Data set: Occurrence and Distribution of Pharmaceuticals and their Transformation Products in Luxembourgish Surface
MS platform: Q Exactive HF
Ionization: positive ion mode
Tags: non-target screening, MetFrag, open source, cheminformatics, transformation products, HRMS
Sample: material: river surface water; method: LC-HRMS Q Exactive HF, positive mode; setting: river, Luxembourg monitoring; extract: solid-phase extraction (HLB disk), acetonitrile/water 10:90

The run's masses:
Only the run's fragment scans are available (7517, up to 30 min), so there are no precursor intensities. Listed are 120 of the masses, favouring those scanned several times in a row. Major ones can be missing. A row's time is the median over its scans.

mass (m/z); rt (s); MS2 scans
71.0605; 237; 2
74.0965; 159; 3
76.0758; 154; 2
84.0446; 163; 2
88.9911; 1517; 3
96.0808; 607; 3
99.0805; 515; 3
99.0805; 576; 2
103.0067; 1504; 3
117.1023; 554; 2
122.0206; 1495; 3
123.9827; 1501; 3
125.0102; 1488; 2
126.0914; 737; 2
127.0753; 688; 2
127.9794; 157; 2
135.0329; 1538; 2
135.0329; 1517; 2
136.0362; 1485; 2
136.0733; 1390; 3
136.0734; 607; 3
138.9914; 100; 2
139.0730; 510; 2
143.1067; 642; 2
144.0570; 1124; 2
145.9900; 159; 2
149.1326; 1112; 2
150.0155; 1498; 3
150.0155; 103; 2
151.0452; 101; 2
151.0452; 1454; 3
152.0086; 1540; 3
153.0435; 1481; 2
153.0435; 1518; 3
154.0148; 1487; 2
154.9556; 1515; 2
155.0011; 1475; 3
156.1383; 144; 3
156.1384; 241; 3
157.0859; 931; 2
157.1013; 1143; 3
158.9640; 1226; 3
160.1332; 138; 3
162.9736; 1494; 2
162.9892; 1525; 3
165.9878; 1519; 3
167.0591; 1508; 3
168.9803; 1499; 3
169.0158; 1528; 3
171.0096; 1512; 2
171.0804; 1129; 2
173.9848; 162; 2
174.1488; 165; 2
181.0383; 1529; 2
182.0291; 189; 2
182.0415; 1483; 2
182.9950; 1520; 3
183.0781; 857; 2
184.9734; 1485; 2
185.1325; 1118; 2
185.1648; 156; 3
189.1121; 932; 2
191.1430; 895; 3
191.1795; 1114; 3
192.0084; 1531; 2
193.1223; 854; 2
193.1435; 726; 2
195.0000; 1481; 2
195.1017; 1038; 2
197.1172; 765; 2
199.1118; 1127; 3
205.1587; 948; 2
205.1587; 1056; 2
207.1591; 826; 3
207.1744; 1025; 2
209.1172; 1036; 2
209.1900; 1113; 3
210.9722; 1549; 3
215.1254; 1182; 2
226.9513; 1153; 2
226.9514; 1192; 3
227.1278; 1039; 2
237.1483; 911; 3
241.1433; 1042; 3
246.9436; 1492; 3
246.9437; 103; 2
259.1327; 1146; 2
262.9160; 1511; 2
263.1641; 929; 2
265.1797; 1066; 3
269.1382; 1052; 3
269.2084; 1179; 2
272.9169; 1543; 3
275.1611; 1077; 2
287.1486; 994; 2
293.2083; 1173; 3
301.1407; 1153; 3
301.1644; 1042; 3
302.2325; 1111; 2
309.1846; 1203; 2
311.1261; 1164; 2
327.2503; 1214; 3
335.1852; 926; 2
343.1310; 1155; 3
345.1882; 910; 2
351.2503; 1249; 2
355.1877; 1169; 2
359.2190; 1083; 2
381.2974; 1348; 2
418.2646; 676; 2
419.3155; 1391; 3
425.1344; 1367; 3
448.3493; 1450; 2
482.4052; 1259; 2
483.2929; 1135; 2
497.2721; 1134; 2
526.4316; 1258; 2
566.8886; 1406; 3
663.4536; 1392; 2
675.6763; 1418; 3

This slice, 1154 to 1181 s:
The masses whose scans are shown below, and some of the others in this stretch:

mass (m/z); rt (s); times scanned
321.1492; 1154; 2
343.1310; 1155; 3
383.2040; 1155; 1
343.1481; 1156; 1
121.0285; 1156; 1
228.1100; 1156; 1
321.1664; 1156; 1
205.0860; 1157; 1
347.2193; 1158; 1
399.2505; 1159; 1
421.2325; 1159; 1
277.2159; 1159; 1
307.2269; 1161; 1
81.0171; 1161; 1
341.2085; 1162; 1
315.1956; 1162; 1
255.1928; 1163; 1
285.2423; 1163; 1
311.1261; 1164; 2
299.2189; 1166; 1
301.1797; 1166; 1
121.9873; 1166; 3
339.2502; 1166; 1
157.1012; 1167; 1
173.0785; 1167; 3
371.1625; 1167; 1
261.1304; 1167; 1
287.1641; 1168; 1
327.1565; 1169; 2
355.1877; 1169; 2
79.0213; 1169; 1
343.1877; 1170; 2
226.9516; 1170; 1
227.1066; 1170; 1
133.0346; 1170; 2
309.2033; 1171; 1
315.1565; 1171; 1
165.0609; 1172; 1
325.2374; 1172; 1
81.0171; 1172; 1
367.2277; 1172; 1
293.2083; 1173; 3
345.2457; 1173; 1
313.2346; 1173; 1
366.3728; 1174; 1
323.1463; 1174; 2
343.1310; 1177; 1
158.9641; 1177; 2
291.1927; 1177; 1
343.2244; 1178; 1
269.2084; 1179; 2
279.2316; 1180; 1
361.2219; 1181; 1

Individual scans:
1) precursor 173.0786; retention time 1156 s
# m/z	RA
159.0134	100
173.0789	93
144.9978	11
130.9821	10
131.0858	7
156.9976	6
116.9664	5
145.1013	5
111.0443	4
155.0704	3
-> Best ion formula, uncertain: C6H14NaO4+. Another ion of the same compound would help confirm this.

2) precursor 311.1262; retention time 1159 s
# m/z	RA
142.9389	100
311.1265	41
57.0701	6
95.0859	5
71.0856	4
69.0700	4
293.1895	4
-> By mass alone: 95.0859 C7H11+, 57.0701 C4H9+. Formula: undetermined. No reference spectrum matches.

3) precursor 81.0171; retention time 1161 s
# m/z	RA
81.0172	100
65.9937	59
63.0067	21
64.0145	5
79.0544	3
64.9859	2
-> Precursor loses H2O to 63.0067. Formula: undetermined. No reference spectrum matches.

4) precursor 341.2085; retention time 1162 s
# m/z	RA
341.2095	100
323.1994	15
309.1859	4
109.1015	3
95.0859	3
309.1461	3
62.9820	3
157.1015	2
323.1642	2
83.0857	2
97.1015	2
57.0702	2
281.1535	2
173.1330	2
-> Best ion formula, uncertain: C20H30NaO3+. Estimated probability 0.69.
Assigned peaks: 57.0702 = C4H9+; 83.0857 = C6H11+; 95.0859 = C7H11+; 97.1015 = C7H13+; 109.1015 = C8H13+; 157.1015 = C12H13+; 173.1330 = C13H17+; 323.1994 = C20H28NaO2+ (H2O lost); 341.2095 = C20H30NaO3+ (precursor)

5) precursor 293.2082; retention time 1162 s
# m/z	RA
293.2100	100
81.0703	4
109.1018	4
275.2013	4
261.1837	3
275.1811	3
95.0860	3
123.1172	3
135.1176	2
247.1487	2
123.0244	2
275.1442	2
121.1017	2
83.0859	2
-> Best ion formula, uncertain: C16H30NaO3+. Another ion of the same compound would help confirm this. Estimated probability 0.77.
Assigned peaks: 81.0703 = C6H9+; 83.0859 = C6H11+; 95.0860 = C7H11+; 109.1018 = C8H13+; 121.1017 = C9H13+; 123.1172 = C9H15+; 135.1176 = C10H15+; 261.1837 = C15H26NaO2+ (CH4O lost); 293.2100 = C16H30NaO3+ (precursor)

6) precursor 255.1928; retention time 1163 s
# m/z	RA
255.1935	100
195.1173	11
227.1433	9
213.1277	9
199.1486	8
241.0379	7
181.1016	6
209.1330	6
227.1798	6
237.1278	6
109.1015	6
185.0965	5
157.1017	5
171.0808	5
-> Composition C13H28NaO3+; not identified further. Another ion of the same compound would help confirm this.

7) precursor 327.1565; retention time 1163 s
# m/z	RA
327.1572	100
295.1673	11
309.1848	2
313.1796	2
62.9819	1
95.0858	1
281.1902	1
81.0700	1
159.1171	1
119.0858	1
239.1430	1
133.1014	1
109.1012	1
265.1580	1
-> Best ion formula, uncertain: C18H24NaO4+. A better scan would help confirm this.

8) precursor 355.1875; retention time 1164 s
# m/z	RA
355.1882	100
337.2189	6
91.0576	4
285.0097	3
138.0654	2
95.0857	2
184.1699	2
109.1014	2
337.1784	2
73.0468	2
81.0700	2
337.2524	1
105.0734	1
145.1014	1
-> Likely formula C20H28O4 ([M+Na]+, ion C20H28NaO4+).

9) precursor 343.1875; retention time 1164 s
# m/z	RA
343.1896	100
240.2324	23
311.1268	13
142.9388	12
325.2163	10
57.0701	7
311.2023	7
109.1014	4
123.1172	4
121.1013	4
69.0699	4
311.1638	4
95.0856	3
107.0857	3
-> By mass alone: 123.1172 C9H15+, 121.1013 C9H13+, 109.1014 C8H13+, 107.0857 C8H11+, 95.0856 C7H11+, 69.0699 C5H9+, 57.0701 C4H9+. Formula: undetermined. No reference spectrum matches.

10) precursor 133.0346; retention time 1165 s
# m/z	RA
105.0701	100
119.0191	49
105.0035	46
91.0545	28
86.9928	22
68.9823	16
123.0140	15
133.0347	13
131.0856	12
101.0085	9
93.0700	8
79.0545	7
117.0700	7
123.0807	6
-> Probably not a sample metabolite as such: magnesium adduct ion, MgC3H9O4+. Estimated probability 0.83.

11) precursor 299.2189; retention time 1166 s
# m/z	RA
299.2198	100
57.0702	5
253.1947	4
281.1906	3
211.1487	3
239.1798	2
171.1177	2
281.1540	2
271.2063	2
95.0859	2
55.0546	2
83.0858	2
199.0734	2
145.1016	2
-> By mass alone: 95.0859 C7H11+, 83.0858 C6H11+, 57.0702 C4H9+, 55.0546 C4H7+. Formula: undetermined. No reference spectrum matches.

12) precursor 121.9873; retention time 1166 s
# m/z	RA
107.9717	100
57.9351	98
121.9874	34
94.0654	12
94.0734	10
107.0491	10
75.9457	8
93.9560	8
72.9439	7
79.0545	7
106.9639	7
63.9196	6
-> Likely inorganic or metal-containing ion. Estimated probability 0.80.

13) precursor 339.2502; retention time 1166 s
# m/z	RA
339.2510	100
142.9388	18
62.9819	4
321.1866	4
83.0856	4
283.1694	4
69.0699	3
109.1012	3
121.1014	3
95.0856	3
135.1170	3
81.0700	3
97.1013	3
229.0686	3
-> Best ion formula, uncertain: C18H36NaO4+.

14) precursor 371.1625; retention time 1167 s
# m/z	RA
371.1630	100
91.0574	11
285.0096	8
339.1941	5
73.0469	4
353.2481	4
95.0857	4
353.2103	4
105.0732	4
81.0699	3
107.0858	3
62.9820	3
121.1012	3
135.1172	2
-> Appears at about the same time as scan 8, and together they fit one molecule, C20H28O4, as [M+Na]+ there and [M+K]+ here. So this ion is probably C20H28KO4+.

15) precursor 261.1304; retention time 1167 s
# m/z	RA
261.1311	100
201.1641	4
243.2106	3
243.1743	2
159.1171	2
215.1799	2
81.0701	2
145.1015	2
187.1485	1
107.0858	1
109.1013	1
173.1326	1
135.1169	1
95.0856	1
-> By mass alone: 173.1326 C13H17+, 159.1171 C12H15+, 145.1015 C11H13+, 135.1169 C10H15+, 109.1013 C8H13+, 107.0858 C8H11+, 95.0856 C7H11+, 81.0701 C6H9+. Formula: undetermined. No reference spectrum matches.

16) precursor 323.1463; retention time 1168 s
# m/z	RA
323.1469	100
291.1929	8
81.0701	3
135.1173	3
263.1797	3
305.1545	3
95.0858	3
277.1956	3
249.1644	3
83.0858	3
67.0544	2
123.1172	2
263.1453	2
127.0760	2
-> Best ion formula, uncertain: C15H24NaO6+. Estimated probability 0.57.
Assigned peaks: 67.0544 = C5H7+; 81.0701 = C6H9+; 83.0858 = C6H11+; 95.0858 = C7H11+; 123.1172 = C9H15+; 127.0760 = C7H11O2+; 135.1173 = C10H15+; 323.1469 = C15H24NaO6+ (precursor)

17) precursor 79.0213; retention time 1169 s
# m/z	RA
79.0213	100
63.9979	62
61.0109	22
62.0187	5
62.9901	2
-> Dimethyl sulfoxide, C[S+](C)[O-]; C2H6OS, [M+H]+. No standard was run. Estimated probability 0.90.
Candidates for C2H6OS [M+H]+, with the chance of each: Dimethyl sulfoxide, C[S+](C)[O-] 0.90; something else 0.10
Assigned peaks: 61.0109 = C2H5S+ (H2O lost); 79.0213 = C2H7OS+ (precursor)

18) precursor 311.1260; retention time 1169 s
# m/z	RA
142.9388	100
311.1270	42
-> Best ion formula, uncertain: C17H20NaO4+. Another ion of the same compound would help confirm this. Some main peaks are unassigned, so the spectrum may be mixed.

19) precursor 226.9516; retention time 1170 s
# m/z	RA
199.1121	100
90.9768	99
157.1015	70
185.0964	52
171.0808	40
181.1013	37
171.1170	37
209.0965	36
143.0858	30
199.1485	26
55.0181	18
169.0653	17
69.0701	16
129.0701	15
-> Likely salt cluster ion. A better scan would help confirm this. Estimated probability 0.95.

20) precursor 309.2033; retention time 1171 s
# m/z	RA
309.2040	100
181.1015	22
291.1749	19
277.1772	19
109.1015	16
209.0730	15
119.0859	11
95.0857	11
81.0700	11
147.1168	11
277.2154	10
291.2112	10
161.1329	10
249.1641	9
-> Best ion formula, uncertain: C16H30NaO4+. A better scan would help confirm this. Estimated probability 0.74.
Candidates for C16H30O4 [M+Na]+, with the chance of each: 2,2,4-Trimethyl-1,3-pentadienol diisobutyrate, CC(C)C(=O)OCC(C)(C)C(OC(=O)C(C)C)C(C)C 0.11; 3-butanoyloxydodecanoic acid, CCCCCCCCCC(CC(=O)O)OC(=O)CCC 0.04; (3-butanoyloxy-2,2,4-trimethylpentyl) butanoate, CCCC(=O)OCC(C)(C)C(OC(=O)CCC)C(C)C 0.03; something else 0.82
Assigned peaks: 81.0700 = C6H9+; 95.0857 = C7H11+; 109.1015 = C8H13+; 119.0859 = C9H11+; 147.1168 = C11H15+; 161.1329 = C12H17+; 277.1772 = C15H26NaO3+ (CH4O lost); 309.2040 = C16H30NaO4+ (precursor)

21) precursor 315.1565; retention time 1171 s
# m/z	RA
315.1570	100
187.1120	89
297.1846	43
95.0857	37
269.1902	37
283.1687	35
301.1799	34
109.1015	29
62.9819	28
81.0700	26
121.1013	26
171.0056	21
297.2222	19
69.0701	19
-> Best ion formula, uncertain: C17H24NaO4+. Estimated probability 0.85.
Candidates for C17H24O4 [M+Na]+, with the chance of each: CC(=O)OC1CCC(C)(C)C2CC=C(C=O)C(C=O)C12C 0.10; something else 0.90
Assigned peaks: 69.0701 = C5H9+; 81.0700 = C6H9+; 95.0857 = C7H11+; 109.1015 = C8H13+; 121.1013 = C9H13+; 187.1120 = C13H15O+; 315.1570 = C17H24NaO4+ (precursor)

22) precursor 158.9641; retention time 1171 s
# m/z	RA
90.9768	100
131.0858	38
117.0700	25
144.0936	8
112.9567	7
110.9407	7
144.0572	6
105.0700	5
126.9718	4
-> Likely salt cluster ion. Estimated probability 0.80.

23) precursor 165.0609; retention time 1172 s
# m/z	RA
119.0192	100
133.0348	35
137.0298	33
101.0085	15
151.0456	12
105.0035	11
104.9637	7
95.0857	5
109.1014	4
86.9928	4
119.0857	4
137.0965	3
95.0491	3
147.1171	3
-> Probably not a sample metabolite as such: magnesium adduct ion, MgC4H13O5+. Estimated probability 0.79.

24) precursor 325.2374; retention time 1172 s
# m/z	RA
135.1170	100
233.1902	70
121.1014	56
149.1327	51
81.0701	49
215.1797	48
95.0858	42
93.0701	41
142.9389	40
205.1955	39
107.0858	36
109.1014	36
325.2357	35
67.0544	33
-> Likely the lipid MG 16:3 (C19H32O4, [M+H]+). Estimated probability 0.86.
Assigned peaks: 67.0544 = C5H7+; 81.0701 = C6H9+; 93.0701 = C7H9+; 95.0858 = C7H11+; 107.0858 = C8H11+; 109.1014 = C8H13+; 121.1014 = C9H13+; 135.1170 = C10H15+; 149.1327 = C11H17+; 205.1955 = C15H25+; 215.1797 = C16H23+; 233.1902 = C16H25O+ (C3H8O3 lost); 325.2357 = C19H33O4+ (precursor)

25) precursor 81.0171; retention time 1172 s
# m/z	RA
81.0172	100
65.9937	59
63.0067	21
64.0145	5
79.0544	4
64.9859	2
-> Precursor loses H2O to 63.0067. Formula: undetermined. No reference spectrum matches.

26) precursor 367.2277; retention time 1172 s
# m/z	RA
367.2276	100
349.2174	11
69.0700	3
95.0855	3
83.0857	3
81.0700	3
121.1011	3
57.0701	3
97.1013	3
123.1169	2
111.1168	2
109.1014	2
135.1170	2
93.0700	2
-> Best ion formula, uncertain: C24H31O3+. A better scan would help confirm this. Estimated probability 0.77.
Assigned peaks: 57.0701 = C4H9+; 69.0700 = C5H9+; 81.0700 = C6H9+; 83.0857 = C6H11+; 93.0700 = C7H9+; 95.0855 = C7H11+; 97.1013 = C7H13+; 109.1014 = C8H13+; 111.1168 = C8H15+; 121.1011 = C9H13+; 123.1169 = C9H15+; 135.1170 = C10H15+; 349.2174 = C24H29O2+ (H2O lost); 367.2276 = C24H31O3+ (precursor)

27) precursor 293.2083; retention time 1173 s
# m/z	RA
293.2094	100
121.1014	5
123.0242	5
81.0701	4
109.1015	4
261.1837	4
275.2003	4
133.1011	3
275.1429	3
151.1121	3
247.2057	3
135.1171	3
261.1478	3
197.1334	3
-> Best ion formula, uncertain: C16H30NaO3+. Another ion of the same compound would help confirm this. Estimated probability 0.75.
Assigned peaks: 81.0701 = C6H9+; 109.1015 = C8H13+; 121.1014 = C9H13+; 133.1011 = C10H13+; 135.1171 = C10H15+; 151.1121 = C10H15O+; 261.1837 = C15H26NaO2+ (CH4O lost); 293.2094 = C16H30NaO3+ (precursor)

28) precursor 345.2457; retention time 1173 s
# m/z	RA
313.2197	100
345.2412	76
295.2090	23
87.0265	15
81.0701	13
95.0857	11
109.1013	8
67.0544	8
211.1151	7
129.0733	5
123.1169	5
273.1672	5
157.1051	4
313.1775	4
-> Precursor loses CH4O to 313.2197. Ranked ion formulas (unconfirmed): C19H37O3S+, score 0.65. Under C19H37O3S+: fragments: 313.2197 C18H33O2S+, 295.2090 C18H31OS+, 157.1051 C9H17S+, 129.0733 C7H13S+, 123.1169 C9H15+, 109.1013 C8H13+, 95.0857 C7H11+, 87.0265 C4H7S+, 81.0701 C6H9+, 67.0544 C5H7+. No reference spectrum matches.

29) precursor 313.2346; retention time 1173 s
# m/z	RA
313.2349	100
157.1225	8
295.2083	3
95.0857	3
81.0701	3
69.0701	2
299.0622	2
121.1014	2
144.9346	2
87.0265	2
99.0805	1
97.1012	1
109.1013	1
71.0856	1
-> The ion at 157.1225 would be the monomer if this is a proton-bound dimer. By mass alone: 109.1013 C8H13+, 99.0805 C6H11O+, 97.1012 C7H13+, 95.0857 C7H11+, 81.0701 C6H9+, 71.0856 C5H11+, 69.0701 C5H9+. Formula: undetermined. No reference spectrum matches.

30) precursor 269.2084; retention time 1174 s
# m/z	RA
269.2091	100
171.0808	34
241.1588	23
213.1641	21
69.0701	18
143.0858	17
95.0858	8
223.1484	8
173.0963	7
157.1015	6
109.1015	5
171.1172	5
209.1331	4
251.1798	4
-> Best ion formula, uncertain: C14H30NaO3+. Another ion of the same compound would help confirm this.

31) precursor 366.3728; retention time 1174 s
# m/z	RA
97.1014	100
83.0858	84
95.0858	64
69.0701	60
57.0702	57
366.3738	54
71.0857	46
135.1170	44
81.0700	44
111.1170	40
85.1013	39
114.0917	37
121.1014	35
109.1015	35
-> Likely formula C24H47NO ([M+H]+, ion C24H48NO+). Estimated probability 0.93.
Assigned peaks: 57.0702 = C4H9+; 69.0701 = C5H9+; 71.0857 = C5H11+; 81.0700 = C6H9+; 83.0858 = C6H11+; 85.1013 = C6H13+; 95.0858 = C7H11+; 97.1014 = C7H13+; 109.1015 = C8H13+; 111.1170 = C8H15+; 114.0917 = C6H12NO+; 121.1014 = C9H13+; 135.1170 = C10H15+; 366.3738 = C24H48NO+ (precursor)

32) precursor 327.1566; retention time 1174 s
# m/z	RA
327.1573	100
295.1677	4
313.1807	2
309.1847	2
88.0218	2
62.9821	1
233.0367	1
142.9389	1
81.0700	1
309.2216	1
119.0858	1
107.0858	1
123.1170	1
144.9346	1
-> Likely formula C18H24O4 ([M+Na]+, ion C18H24NaO4+).

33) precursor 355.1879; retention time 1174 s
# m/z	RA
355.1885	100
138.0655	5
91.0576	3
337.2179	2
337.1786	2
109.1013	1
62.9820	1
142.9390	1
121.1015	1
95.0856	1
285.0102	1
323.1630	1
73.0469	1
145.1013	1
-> Best ion formula, uncertain: C20H28NaO4+. Estimated probability 0.83.
Assigned peaks: 95.0856 = C7H11+; 109.1013 = C8H13+; 121.1015 = C9H13+; 145.1013 = C11H13+; 323.1630 = C19H24NaO3+ (CH4O lost); 337.1786 = C20H26NaO3+ (H2O lost); 355.1885 = C20H28NaO4+ (precursor)

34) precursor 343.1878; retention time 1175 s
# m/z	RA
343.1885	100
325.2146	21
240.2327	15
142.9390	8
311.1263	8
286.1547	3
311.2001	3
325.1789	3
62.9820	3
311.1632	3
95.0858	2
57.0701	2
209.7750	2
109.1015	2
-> Best ion formula, uncertain: C19H28NaO4+. Another ion of the same compound would help confirm this.

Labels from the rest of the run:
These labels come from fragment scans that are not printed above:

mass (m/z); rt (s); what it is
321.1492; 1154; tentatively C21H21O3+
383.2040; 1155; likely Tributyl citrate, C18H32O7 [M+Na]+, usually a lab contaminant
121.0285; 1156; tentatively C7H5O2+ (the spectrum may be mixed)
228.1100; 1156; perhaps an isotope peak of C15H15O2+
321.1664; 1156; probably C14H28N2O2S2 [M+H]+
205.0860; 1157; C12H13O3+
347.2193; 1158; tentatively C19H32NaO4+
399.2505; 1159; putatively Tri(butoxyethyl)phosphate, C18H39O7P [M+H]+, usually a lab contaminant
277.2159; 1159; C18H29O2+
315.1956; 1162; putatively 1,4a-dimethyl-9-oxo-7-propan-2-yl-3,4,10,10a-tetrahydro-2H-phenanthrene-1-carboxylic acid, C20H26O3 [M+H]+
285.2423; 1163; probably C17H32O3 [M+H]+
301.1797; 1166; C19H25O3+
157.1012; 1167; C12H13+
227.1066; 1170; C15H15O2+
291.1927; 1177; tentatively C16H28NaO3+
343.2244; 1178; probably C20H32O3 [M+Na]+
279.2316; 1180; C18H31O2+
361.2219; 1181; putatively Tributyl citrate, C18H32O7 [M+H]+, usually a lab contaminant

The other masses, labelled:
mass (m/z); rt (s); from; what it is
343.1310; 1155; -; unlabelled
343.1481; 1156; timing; probably [M+Na]+ of the molecule that gives 321.1664 (C14H28N2O2S2)
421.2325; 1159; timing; probably [M+Na]+ of the molecule that gives 399.2505 (putatively Tri(butoxyethyl)phosphate), usually a lab contaminant
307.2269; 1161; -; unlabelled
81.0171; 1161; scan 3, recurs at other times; unlabelled (perhaps background, or a peak's tail)
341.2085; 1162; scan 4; tentatively C20H30NaO3+
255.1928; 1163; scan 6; probably C13H28NaO3+
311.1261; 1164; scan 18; tentatively C17H20NaO4+ (the spectrum may be mixed)
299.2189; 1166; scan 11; unlabelled
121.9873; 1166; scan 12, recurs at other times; probably an inorganic or metal-containing ion (perhaps background, or a peak's tail)
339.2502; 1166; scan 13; tentatively C18H36NaO4+
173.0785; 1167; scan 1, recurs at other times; tentatively C6H14NaO4+ (perhaps background, or a peak's tail)
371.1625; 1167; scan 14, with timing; probably [M+K]+ of the molecule that gives 355.1877 (C20H28O4)
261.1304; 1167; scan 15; unlabelled
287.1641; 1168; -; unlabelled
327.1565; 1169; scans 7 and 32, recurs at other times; probably C18H24O4 [M+Na]+ (perhaps background, or a peak's tail)
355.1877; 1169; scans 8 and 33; probably C20H28O4 [M+Na]+
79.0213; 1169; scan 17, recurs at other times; Dimethyl sulfoxide, C2H6OS [M+H]+, usually a lab contaminant (perhaps background, or a peak's tail)
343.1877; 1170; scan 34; tentatively C19H28NaO4+
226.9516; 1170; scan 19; probably a salt cluster ion
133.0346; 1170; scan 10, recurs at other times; probably a magnesium adduct ion (perhaps background, or a peak's tail)
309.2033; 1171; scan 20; tentatively C16H30NaO4+
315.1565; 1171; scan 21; tentatively C17H24NaO4+
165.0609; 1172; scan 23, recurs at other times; probably a magnesium adduct ion (perhaps background, or a peak's tail)
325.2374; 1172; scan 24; likely MG 16:3, C19H32O4 [M+H]+
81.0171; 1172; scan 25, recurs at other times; unlabelled (perhaps background, or a peak's tail)
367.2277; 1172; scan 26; tentatively C24H31O3+
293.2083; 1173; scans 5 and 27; tentatively C16H30NaO3+
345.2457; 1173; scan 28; unlabelled
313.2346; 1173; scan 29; unlabelled
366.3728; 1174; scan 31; probably C24H47NO [M+H]+
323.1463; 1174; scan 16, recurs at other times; tentatively C15H24NaO6+ (perhaps background, or a peak's tail)
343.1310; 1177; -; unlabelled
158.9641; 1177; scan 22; probably a salt cluster ion
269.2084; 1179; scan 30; tentatively C14H30NaO3+

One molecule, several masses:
- At 1156 s, 2 masses probably come from one molecule, C14H28N2O2S2: 321.1664 [M+H]+ and 343.1481 [M+Na]+.
- At 1159 s, 2 masses probably come from one molecule, putatively Tri(butoxyethyl)phosphate (C18H39O7P), usually a lab contaminant: 399.2505 [M+H]+ and 421.2325 [M+Na]+.
- At 1169 s, 2 masses probably come from one molecule, C20H28O4: 355.1877 [M+Na]+ and 371.1625 [M+K]+.